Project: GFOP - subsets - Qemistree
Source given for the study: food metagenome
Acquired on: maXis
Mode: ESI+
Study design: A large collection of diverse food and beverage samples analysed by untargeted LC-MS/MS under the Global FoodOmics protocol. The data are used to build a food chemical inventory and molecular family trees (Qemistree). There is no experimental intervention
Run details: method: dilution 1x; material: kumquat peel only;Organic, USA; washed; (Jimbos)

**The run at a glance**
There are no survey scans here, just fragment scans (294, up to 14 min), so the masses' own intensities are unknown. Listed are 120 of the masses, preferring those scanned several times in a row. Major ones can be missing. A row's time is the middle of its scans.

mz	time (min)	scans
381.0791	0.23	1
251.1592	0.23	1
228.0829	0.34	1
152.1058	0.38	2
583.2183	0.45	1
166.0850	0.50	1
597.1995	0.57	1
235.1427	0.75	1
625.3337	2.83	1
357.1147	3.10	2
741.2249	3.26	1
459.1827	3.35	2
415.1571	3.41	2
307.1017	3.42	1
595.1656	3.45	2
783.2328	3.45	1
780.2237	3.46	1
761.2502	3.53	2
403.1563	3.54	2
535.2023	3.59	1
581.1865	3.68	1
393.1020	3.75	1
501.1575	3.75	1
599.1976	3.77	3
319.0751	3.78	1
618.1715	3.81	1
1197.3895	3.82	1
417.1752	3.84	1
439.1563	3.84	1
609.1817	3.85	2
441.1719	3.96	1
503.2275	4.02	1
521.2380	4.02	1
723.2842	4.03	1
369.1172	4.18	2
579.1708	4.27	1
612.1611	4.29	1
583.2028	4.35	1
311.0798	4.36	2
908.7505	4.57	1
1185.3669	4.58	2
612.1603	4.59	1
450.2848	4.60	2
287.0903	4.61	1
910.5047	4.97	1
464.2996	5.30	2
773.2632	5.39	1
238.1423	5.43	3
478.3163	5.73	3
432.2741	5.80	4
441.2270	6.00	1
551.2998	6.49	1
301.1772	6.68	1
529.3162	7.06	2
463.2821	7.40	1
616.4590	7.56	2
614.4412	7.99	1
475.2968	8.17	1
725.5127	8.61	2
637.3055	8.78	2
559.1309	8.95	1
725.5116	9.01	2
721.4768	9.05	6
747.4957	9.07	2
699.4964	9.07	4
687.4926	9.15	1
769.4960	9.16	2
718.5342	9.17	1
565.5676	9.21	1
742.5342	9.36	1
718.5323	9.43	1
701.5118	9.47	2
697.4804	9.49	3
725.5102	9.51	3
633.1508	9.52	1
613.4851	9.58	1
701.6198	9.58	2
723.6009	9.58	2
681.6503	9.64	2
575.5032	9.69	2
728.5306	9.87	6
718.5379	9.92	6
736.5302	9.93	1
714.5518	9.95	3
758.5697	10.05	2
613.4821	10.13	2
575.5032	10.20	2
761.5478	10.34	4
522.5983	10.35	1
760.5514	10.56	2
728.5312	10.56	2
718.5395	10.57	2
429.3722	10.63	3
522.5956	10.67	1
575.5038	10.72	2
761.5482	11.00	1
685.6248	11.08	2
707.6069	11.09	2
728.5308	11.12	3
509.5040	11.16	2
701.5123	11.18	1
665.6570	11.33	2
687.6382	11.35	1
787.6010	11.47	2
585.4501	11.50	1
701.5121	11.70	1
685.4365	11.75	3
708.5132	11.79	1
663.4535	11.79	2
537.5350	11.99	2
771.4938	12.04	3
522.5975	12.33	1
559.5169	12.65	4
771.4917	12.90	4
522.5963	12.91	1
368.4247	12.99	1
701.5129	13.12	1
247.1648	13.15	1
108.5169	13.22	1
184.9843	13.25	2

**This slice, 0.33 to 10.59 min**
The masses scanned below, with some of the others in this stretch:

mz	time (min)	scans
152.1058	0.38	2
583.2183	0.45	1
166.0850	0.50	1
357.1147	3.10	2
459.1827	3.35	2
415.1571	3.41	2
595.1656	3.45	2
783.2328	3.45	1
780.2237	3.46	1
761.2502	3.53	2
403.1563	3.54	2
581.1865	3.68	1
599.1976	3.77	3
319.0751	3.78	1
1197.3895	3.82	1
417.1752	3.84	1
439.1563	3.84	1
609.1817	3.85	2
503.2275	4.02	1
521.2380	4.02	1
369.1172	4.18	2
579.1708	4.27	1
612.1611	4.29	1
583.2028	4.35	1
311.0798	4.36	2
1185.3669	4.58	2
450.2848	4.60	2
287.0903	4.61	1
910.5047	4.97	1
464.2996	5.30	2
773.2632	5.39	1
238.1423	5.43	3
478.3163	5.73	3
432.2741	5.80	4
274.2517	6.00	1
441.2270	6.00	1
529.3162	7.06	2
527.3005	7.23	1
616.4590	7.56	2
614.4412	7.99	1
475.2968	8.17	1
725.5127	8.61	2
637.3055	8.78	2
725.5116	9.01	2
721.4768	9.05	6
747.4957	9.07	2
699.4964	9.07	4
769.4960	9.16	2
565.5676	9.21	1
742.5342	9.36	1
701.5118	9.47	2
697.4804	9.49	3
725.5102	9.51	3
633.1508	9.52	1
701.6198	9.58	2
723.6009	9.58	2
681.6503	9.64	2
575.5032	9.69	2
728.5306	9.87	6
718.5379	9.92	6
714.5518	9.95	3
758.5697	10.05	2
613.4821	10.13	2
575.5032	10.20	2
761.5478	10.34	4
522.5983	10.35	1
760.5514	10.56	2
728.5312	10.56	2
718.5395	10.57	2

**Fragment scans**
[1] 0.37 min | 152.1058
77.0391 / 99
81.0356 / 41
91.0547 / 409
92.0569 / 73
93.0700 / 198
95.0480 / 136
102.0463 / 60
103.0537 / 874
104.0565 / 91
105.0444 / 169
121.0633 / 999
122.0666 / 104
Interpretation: Precursor loses CH5N to 121.0633. By mass alone: 93.0700 C7H9+, 91.0547 C7H7+, 77.0391 C6H5+. Formula: undetermined. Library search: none.

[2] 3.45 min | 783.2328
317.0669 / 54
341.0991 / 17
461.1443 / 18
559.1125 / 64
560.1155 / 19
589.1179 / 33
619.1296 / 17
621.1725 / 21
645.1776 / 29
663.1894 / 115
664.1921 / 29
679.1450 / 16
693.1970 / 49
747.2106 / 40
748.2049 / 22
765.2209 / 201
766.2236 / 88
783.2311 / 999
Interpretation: Ion formula probably C33H44NaO20+.
Assigned peaks:
m/z 783.2311 C33H44NaO20+ (precursor)
m/z 765.2209 C33H42NaO19+ (loss of H2O)
m/z 693.1970 C30H38NaO17+ (loss of C3H6O3)
m/z 679.1450 C28H32NaO18+
m/z 619.1296 C26H28NaO16+
m/z 589.1179 C25H26NaO15+
m/z 341.0991 C17H18NaO6+
m/z 317.0669 C16H13O7+

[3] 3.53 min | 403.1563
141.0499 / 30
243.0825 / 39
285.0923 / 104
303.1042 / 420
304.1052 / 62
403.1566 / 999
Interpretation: Ion formula probably C16H28NaO10+.
Assigned peaks:
m/z 403.1566 C16H28NaO10+ (precursor)
m/z 303.1042 C11H20NaO8+
m/z 243.0825 C9H16NaO6+

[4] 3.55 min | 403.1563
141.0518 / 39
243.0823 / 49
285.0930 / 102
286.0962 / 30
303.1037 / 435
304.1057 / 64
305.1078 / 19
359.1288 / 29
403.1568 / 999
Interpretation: Ion formula probably C16H28NaO10+.
Assigned peaks:
m/z 403.1568 C16H28NaO10+ (precursor)
m/z 359.1288 C14H24NaO9+ (loss of C2H4O)
m/z 303.1037 C11H20NaO8+
m/z 285.0930 C11H18NaO7+
m/z 243.0823 C9H16NaO6+
m/z 141.0518 C5H10NaO3+

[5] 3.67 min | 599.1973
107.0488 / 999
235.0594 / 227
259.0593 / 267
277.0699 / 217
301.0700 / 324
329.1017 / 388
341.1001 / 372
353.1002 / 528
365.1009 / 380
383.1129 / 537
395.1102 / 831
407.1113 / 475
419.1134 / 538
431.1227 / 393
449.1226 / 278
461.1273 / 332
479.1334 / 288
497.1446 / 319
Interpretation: [M+H]+ of C27H34O15, probably Phloretin + C-Hex, C-Hex, O=C(CCc1ccc(O)cc1)c1c(O)c(C2OC(CO)C(O)C(O)C2O)c(O)c(C2OC(CO)C(O)C(O)C2O)c1O. Likely class: Linear 1,3-diarylpropanoids.
Assigned peaks:
m/z 497.1446 C26H25O10+
m/z 479.1334 C26H23O9+
m/z 461.1273 C19H25O13+
m/z 449.1226 C25H21O8+
m/z 419.1134 C24H19O7+
m/z 341.1001 C19H17O6+
m/z 329.1017 C18H17O6+
m/z 301.0700 C16H13O6+
m/z 277.0699 C14H13O6+
m/z 259.0593 C14H11O5+
m/z 235.0594 C12H11O5+
m/z 107.0488 C7H7O+ hydroxybenzyl
Structure candidates for C27H34O15 [M+H]+, most likely first:
Phloretin + C-Hex, C-Hex, O=C(CCc1ccc(O)cc1)c1c(O)c(C2OC(CO)C(O)C(O)C2O)c(O)c(C2OC(CO)C(O)C(O)C2O)c1O 0.76
O=C(CCc1cc(C2OC(CO)C(O)C(O)C2O)c(O)c(C2OC(CO)C(O)C(O)C2O)c1)c1c(O)cc(O)cc1O 0.04
other 0.20

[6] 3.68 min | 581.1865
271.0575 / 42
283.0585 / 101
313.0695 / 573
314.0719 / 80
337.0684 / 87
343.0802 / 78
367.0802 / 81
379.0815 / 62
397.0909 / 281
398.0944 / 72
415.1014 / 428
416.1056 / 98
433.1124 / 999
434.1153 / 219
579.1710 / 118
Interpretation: C27H33O14+; most likely C27H32O14 as [M+H]+. No structure assigned.
Assigned peaks:
m/z 433.1124 C21H21O10+
m/z 415.1014 C21H19O9+
m/z 343.0802 C18H15O7+
m/z 313.0695 C17H13O6+
m/z 283.0585 C16H11O5+

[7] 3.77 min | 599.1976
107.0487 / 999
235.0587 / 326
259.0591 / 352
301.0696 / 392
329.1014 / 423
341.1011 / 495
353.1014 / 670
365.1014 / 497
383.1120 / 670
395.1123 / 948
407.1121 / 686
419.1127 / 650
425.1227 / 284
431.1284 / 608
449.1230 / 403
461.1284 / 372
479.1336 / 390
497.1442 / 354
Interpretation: [M+H]+ of C27H34O15, probably Phloretin + C-Hex, C-Hex, O=C(CCc1ccc(O)cc1)c1c(O)c(C2OC(CO)C(O)C(O)C2O)c(O)c(C2OC(CO)C(O)C(O)C2O)c1O. Likely class: Linear 1,3-diarylpropanoids.
Assigned peaks:
m/z 497.1442 C26H25O10+
m/z 479.1336 C26H23O9+
m/z 461.1284 C19H25O13+
m/z 449.1230 C25H21O8+
m/z 419.1127 C24H19O7+
m/z 341.1011 C19H17O6+
m/z 329.1014 C18H17O6+
m/z 301.0696 C16H13O6+
m/z 259.0591 C14H11O5+
m/z 235.0587 C12H11O5+
m/z 107.0487 C7H7O+ hydroxybenzyl
Structure candidates for C27H34O15 [M+H]+, most likely first:
Phloretin + C-Hex, C-Hex, O=C(CCc1ccc(O)cc1)c1c(O)c(C2OC(CO)C(O)C(O)C2O)c(O)c(C2OC(CO)C(O)C(O)C2O)c1O 0.76
O=C(CCc1cc(C2OC(CO)C(O)C(O)C2O)c(O)c(C2OC(CO)C(O)C(O)C2O)c1)c1c(O)cc(O)cc1O 0.04
other 0.20

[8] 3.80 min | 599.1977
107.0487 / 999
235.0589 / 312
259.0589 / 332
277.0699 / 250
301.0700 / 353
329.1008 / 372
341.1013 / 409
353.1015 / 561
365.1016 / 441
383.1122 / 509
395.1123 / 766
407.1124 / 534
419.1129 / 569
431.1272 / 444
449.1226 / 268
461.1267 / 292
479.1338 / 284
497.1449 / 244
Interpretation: [M+H]+ of C27H34O15, probably Phloretin + C-Hex, C-Hex, O=C(CCc1ccc(O)cc1)c1c(O)c(C2OC(CO)C(O)C(O)C2O)c(O)c(C2OC(CO)C(O)C(O)C2O)c1O. Likely class: Linear 1,3-diarylpropanoids.
Assigned peaks:
m/z 497.1449 C26H25O10+
m/z 479.1338 C26H23O9+
m/z 461.1267 C19H25O13+
m/z 449.1226 C25H21O8+
m/z 419.1129 C24H19O7+
m/z 341.1013 C19H17O6+
m/z 329.1008 C18H17O6+
m/z 301.0700 C16H13O6+
m/z 277.0699 C14H13O6+
m/z 259.0589 C14H11O5+
m/z 235.0589 C12H11O5+
m/z 107.0487 C7H7O+ hydroxybenzyl
Structure candidates for C27H34O15 [M+H]+, most likely first:
Phloretin + C-Hex, C-Hex, O=C(CCc1ccc(O)cc1)c1c(O)c(C2OC(CO)C(O)C(O)C2O)c(O)c(C2OC(CO)C(O)C(O)C2O)c1O 0.76
O=C(CCc1cc(C2OC(CO)C(O)C(O)C2O)c(O)c(C2OC(CO)C(O)C(O)C2O)c1)c1c(O)cc(O)cc1O 0.04
other 0.20

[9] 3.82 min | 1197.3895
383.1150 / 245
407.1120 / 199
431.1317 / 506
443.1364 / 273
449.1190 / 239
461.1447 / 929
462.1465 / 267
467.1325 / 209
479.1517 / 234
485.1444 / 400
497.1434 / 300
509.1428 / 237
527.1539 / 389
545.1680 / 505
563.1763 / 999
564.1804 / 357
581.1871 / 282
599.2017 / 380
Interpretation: Appears at about the same time as scan 5, and the two masses fit one molecule, C27H34O15, as [M+H]+ there and [2M+H]+ here. That would make the ion C54H69O30+.
Assigned peaks:
m/z 509.1428 C27H25O10+
m/z 497.1434 C26H25O10+
m/z 485.1444 C25H25O10+
m/z 467.1325 C25H23O9+
m/z 461.1447 C23H25O10+
m/z 449.1190 C32H17O3+
m/z 443.1364 C23H23O9+
m/z 431.1317 C22H23O9+
m/z 407.1120 C23H19O7+
m/z 383.1150 C21H19O7+

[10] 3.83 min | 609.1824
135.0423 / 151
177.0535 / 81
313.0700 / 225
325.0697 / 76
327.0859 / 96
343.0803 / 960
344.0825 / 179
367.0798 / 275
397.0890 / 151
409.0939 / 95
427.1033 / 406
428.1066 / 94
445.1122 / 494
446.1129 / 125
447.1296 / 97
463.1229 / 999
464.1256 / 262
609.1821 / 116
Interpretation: [M+H]+ of C28H32O15; a weak lead is Diosmetin 8-C-(2''-rhamnosylglucoside), COc1ccc(-c2cc(=O)c3c(O)cc(O)c(C4OC(CO)C(O)C(O)C4OC4OC(C)C(O)C(O)C4O)c3o2)cc1O or something close to it. Likely class: Flavonoids.
Assigned peaks:
m/z 609.1821 C28H33O15+ (precursor)
m/z 463.1229 C22H23O11+
m/z 447.1296 C22H23O10+
m/z 445.1122 C22H21O10+
m/z 427.1033 C22H19O9+
m/z 367.0798 C20H15O7+
m/z 343.0803 C18H15O7+
m/z 327.0859 C18H15O6+
m/z 325.0697 C18H13O6+
m/z 313.0700 C17H13O6+
m/z 177.0535 C10H9O3+

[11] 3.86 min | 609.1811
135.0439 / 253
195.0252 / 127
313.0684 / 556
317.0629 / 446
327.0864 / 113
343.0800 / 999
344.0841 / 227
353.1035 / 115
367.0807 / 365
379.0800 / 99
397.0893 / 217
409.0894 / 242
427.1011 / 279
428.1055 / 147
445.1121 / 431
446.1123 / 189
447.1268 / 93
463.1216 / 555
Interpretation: [M+H]+ of C28H32O15; a weak lead is Diosmetin 8-C-(2''-rhamnosylglucoside), COc1ccc(-c2cc(=O)c3c(O)cc(O)c(C4OC(CO)C(O)C(O)C4OC4OC(C)C(O)C(O)C4O)c3o2)cc1O or something close to it. Likely class: Flavonoids.
Assigned peaks:
m/z 463.1216 C22H23O11+
m/z 447.1268 C22H23O10+
m/z 445.1121 C22H21O10+
m/z 427.1011 C22H19O9+
m/z 397.0893 C21H17O8+
m/z 367.0807 C20H15O7+
m/z 353.1035 C20H17O6+
m/z 343.0800 C18H15O7+
m/z 327.0864 C18H15O6+
m/z 135.0439 C8H7O2+

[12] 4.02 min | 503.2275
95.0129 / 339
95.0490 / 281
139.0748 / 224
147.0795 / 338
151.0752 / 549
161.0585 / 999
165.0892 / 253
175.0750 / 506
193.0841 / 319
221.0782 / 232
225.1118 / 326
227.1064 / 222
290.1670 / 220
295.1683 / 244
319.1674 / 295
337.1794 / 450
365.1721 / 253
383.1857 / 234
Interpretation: C27H35O9+; most likely C27H34O9 as [M+H]+. No structure assigned.
Assigned peaks:
m/z 383.1857 C23H27O5+
m/z 337.1794 C22H25O3+
m/z 319.1674 C22H23O2+
m/z 295.1683 C20H23O2+
m/z 290.1670 C21H22O+•
m/z 227.1064 C15H15O2+
m/z 225.1118 C12H17O4+
m/z 175.0750 C11H11O2+
m/z 151.0752 C9H11O2+
m/z 147.0795 C10H11O+
m/z 139.0748 C8H11O2+
m/z 95.0490 C6H7O+
m/z 95.0129 C5H3O2+

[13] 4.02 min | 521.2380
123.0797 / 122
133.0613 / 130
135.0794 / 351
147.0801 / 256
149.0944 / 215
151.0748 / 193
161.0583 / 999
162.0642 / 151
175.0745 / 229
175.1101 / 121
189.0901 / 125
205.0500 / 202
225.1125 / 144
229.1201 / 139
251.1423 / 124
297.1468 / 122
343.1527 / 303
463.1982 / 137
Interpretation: C27H37O10+; most likely C27H36O10 as [M+H]+. No structure assigned.
Assigned peaks:
m/z 463.1982 C24H31O9+ (loss of C3H6O)
m/z 343.1527 C20H23O5+
m/z 297.1468 C19H21O3+
m/z 251.1423 C18H19O+
m/z 225.1125 C12H17O4+
m/z 205.0500 C11H9O4+
m/z 189.0901 C12H13O2+
m/z 175.0745 C11H11O2+
m/z 151.0748 C9H11O2+
m/z 147.0801 C10H11O+
m/z 135.0794 C9H11O+
m/z 123.0797 C8H11O+

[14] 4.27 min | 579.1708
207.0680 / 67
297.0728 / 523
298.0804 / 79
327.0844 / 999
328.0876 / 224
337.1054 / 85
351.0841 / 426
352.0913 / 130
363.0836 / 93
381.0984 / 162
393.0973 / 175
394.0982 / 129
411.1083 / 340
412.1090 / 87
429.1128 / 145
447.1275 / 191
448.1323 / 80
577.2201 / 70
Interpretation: C27H31O14+; most likely C27H30O14 as [M+H]+. No structure assigned. A better scan would help confirm this.
Assigned peaks:
m/z 447.1275 C22H23O10+
m/z 411.1083 C22H19O8+
m/z 381.0984 C21H17O7+
m/z 351.0841 C20H15O6+
m/z 337.1054 C20H17O5+
m/z 327.0844 C18H15O6+
Structure candidates for C27H30O14 [M+H]+, most likely first:
CC(O)(CC(=O)O)CC(=O)OCC1OC(Oc2cc(O)c3c(c2)OC(c2ccc(O)cc2)CC3=O)C(O)C(O)C1O (in silico) 0.16
other 0.84

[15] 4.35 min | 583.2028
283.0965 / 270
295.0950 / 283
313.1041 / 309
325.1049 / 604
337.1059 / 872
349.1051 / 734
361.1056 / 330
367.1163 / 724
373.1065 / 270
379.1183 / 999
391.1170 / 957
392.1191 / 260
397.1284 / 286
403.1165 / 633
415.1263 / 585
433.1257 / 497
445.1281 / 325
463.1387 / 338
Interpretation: [M+H]+ of C27H34O14, probably O=C(CCc1ccccc1)c1c(O)c(C2OC(CO)C(O)C(O)C2O)c(O)c(C2OC(CO)C(O)C(O)C2O)c1O. Much of the strong signal is not assigned to this ion.

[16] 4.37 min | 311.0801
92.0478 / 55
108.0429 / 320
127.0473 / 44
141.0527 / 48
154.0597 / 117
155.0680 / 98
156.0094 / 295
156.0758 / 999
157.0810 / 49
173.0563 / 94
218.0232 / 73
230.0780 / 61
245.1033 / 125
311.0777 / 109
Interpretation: [M+H]+ of C12H14N4O4S, probably Sulfadimethoxine, COc1cc(NS(=O)(=O)c2ccc(N)cc2)nc(OC)n1. Likely class: Benzene and substituted derivatives.
Assigned peaks:
m/z 311.0777 C12H15N4O4S+ (precursor)
m/z 245.1033 C12H13N4O2+ (loss of H2O2S)
m/z 218.0232 C6H8N3O4S+ from *S(=O)(=O)Nc1cc(OC)nc(OC)n1
m/z 173.0563 C6H9N2O4+
m/z 156.0758 C6H10N3O2+ from *Nc1cc(OC)nc(OC)n1
m/z 156.0094 C4H4N4OS+•
m/z 108.0429 C4H4N4+•
Structure candidates for C12H14N4O4S [M+H]+, most likely first:
Sulfadimethoxine, COc1cc(NS(=O)(=O)c2ccc(N)cc2)nc(OC)n1 0.78
sulphamoprine, COc1cc(OC)nc(NS(=O)(=O)c2ccc(N)cc2)n1 0.09
Sulfadoxine, COc1ncnc(NS(=O)(=O)c2ccc(N)cc2)c1OC 0.05
other 0.08

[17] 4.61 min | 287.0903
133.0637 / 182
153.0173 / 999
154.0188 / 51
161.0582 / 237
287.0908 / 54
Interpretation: Ion formula probably C16H15O5+. A better scan would help confirm this.
Assigned peaks:
m/z 287.0908 C16H15O5+ (precursor)
m/z 153.0173 C7H5O4+

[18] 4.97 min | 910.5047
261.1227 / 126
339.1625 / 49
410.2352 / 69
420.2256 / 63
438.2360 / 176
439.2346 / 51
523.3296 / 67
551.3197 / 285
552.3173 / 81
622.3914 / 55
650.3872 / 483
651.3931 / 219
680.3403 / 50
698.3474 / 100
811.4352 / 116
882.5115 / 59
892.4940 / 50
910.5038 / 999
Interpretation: Precursor loses H2O to 892.4940, CO to 882.5115. Formula: undetermined. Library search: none.

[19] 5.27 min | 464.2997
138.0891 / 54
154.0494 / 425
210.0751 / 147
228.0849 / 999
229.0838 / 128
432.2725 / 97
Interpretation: Ranked ion formulas (unconfirmed): C24H43NNaO6+ 0.11. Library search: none.

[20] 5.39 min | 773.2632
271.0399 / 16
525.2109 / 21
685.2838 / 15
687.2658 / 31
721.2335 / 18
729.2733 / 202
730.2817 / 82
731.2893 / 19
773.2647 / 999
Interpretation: Precursor loses CO2 to 729.2733, C3H2O3 to 687.2658. Formula: undetermined. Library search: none.

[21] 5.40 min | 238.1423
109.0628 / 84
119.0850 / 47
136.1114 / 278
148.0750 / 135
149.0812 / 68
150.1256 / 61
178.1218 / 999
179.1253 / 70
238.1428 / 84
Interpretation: C13H20NO3+; most likely C13H19NO3 as [M+H]+. No structure assigned.
Assigned peaks:
m/z 238.1428 C13H20NO3+ (precursor)
m/z 178.1218 C11H16NO+ (loss of C2H4O2)
m/z 148.0750 C9H10NO+ (loss of C4H10O2)
m/z 136.1114 C9H14N+
m/z 119.0850 C9H11+

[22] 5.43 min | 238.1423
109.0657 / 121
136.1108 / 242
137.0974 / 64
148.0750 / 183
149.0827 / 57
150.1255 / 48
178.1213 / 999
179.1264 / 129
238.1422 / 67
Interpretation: Ion formula probably C13H20NO3+. A better scan would help confirm this.

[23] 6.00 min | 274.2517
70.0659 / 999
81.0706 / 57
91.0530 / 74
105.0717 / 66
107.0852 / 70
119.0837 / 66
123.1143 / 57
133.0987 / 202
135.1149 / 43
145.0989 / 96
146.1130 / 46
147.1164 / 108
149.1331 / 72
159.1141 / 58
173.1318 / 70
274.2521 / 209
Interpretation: Ion formula probably C19H32N+.
Assigned peaks:
m/z 274.2521 C19H32N+ (precursor)
m/z 173.1318 C13H17+
m/z 149.1331 C11H17+
m/z 147.1164 C11H15+
m/z 107.0852 C8H11+
m/z 81.0706 C6H9+
m/z 70.0659 C4H8N+

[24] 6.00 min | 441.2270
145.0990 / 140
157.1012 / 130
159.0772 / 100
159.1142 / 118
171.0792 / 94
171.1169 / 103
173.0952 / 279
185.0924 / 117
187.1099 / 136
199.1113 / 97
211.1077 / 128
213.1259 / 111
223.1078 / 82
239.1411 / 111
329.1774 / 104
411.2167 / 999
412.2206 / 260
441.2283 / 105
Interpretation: Precursor loses CH2O to 411.2167. By mass alone: 171.1169 C13H15+, 157.1012 C12H13+. Formula: undetermined. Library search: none.

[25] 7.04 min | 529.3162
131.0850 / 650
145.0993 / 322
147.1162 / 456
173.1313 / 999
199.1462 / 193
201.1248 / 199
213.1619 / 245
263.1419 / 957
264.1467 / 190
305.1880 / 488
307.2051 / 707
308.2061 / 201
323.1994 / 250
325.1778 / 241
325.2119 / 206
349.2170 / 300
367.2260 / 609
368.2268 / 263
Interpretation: Ion formula probably C31H45O7+.
Assigned peaks:
m/z 367.2260 C24H31O3+
m/z 349.2170 C24H29O2+
m/z 325.1778 C21H25O3+
m/z 323.1994 C22H27O2+
m/z 307.2051 C22H27O+
m/z 305.1880 C22H25O+
m/z 263.1419 C19H19O+
m/z 147.1162 C11H15+
m/z 131.0850 C10H11+

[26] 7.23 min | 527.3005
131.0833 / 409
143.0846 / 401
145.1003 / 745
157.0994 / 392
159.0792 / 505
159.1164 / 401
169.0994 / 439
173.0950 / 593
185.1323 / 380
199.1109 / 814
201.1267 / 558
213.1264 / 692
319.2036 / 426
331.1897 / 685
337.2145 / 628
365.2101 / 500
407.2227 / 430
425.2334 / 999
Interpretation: By mass alone: 159.1164 C12H15+. Formula: undetermined. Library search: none.

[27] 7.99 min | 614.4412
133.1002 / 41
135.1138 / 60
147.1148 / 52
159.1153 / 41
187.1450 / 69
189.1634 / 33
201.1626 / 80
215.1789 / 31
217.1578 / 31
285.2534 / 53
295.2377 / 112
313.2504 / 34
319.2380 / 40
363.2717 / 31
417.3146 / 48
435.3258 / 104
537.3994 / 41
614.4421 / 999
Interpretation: Ion formula probably C37H60NO6+.

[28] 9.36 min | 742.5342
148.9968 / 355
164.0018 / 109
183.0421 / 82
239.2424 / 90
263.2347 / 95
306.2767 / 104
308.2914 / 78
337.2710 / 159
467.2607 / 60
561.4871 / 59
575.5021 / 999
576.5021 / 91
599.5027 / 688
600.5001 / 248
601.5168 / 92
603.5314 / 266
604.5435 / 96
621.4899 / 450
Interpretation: Probably PE 36:3, C41H76NO8P, as [M+H]+.
Assigned peaks:
m/z 621.4899 C37H68NO4P+•
m/z 603.5314 C39H71O4+
m/z 601.5168 C39H69O4+
m/z 600.5001 C38H66NO4+
m/z 599.5027 C39H67O4+
m/z 575.5021 C37H67O4+
m/z 561.4871 C36H65O4+
m/z 183.0421 C5H12O5P+

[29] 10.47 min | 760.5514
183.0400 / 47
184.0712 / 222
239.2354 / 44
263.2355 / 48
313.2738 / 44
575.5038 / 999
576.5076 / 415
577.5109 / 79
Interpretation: Ion formula probably C41H79NO9P+.
Assigned peaks:
m/z 575.5038 C37H67O4+
m/z 313.2738 C19H37O3+
m/z 263.2355 C18H31O+
m/z 239.2354 C16H31O+

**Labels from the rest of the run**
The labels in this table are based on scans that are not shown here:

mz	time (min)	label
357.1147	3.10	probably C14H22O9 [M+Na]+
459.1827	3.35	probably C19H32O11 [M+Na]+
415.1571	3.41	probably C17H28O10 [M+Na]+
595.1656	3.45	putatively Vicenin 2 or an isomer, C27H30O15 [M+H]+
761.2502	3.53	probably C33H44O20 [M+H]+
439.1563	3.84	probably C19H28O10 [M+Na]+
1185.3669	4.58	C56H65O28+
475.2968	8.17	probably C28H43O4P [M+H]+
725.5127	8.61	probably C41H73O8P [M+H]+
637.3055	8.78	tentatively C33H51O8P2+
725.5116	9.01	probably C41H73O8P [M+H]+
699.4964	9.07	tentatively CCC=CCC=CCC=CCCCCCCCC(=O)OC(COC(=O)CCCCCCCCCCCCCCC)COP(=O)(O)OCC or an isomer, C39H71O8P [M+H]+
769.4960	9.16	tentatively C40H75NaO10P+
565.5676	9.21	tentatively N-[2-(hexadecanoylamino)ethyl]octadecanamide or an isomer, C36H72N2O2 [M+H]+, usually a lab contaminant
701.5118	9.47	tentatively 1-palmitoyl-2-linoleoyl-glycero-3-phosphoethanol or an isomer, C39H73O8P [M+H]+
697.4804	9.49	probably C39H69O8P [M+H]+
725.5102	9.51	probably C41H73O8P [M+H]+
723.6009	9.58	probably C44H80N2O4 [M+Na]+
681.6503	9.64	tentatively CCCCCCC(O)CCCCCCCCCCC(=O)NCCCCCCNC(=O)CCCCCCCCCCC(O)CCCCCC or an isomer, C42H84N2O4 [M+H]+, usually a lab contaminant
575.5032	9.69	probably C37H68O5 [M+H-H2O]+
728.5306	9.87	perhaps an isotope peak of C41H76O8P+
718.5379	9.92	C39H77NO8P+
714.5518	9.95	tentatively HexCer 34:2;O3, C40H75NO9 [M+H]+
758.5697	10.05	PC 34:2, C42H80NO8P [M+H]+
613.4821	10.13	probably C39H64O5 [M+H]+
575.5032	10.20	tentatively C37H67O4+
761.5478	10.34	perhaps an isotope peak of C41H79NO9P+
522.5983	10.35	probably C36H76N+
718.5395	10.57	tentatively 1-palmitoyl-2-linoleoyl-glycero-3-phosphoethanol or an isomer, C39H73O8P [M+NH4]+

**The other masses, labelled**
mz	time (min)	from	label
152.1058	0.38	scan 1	unlabelled
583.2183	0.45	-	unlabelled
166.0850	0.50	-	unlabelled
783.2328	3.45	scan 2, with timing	probably [M+Na]+ of the molecule that gives 761.2502 (C33H44O20)
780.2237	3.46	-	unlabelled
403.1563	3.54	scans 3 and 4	tentatively C16H28NaO10+
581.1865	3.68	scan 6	probably C27H32O14 [M+H]+
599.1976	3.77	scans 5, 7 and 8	likely Phloretin + C-Hex, C-Hex, C27H34O15 [M+H]+
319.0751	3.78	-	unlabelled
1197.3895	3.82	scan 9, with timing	probably [2M+H]+ of the molecule that gives 599.1976 (likely Phloretin + C-Hex, C-Hex)
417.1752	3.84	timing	probably [M+H]+ of the molecule that gives 439.1563 (C19H28O10)
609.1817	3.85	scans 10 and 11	tentatively Diosmetin 8-C-(2''-rhamnosylglucoside) or an isomer, C28H32O15 [M+H]+
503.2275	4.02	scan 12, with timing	probably [M+H-H2O]+ of the molecule that gives 521.2380 (C27H36O10)
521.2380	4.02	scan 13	probably C27H36O10 [M+H]+
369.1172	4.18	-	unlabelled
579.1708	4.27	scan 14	probably C27H30O14 [M+H]+
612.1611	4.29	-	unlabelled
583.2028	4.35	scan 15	likely O=C(CCc1ccccc1)c1c(O)c(C2OC(CO)C(O)C(O)C2O)c(O)c(C2OC(CO)C(O)C(O)C2O)c1O, C27H34O14 [M+H]+ (the spectrum may be mixed)
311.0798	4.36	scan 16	likely Sulfadimethoxine, C12H14N4O4S [M+H]+, often an added standard
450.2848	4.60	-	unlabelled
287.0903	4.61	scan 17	tentatively C16H15O5+
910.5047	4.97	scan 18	unlabelled
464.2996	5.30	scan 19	unlabelled
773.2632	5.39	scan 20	unlabelled
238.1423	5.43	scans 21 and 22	probably C13H19NO3 [M+H]+
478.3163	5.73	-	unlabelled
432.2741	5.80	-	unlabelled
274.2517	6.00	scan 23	tentatively C19H32N+
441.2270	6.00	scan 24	unlabelled
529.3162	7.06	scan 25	tentatively C31H45O7+
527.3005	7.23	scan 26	unlabelled
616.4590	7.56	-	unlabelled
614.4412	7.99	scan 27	tentatively C37H60NO6+
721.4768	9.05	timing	probably [M+Na]+ of the molecule that gives 699.4964 (C39H71O8P)
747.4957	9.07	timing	probably [M+Na]+ of the molecule that gives 725.5116 (C41H73O8P)
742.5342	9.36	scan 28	likely PE 36:3, C41H76NO8P [M+H]+
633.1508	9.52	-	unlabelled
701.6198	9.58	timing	probably [M+H]+ of the molecule that gives 723.6009 (C44H80N2O4)
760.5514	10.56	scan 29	tentatively C41H79NO9P+
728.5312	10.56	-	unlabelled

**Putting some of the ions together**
- At 3.53 min, 2 masses probably come from one molecule, C33H44O20: 761.2502 [M+H]+ and 783.2328 [M+Na]+.
- At 3.77 min, 2 masses probably come from one molecule, likely Phloretin + C-Hex, C-Hex (C27H34O15): 599.1976 [M+H]+ and 1197.3895 [2M+H]+.
- At 3.84 min, 2 masses probably come from one molecule, C19H28O10: 439.1563 [M+Na]+ and 417.1752 [M+H]+.
- At 4.02 min, 2 masses probably come from one molecule, C27H36O10: 521.2380 [M+H]+ and 503.2275 [M+H-H2O]+.
- At 9.01 min, 2 masses probably come from one molecule, C41H73O8P: 725.5116 [M+H]+ and 747.4957 [M+Na]+.
- At 9.07 min, 2 masses probably come from one molecule, tentatively CCC=CCC=CCC=CCCCCCCCC(=O)OC(COC(=O)CCCCCCCCCCCCCCC)COP(=O)(O)OCC or an isomer (C39H71O8P): 699.4964 [M+H]+ and 721.4768 [M+Na]+.
- At 9.58 min, 2 masses probably come from one molecule, C44H80N2O4: 723.6009 [M+Na]+ and 701.6198 [M+H]+.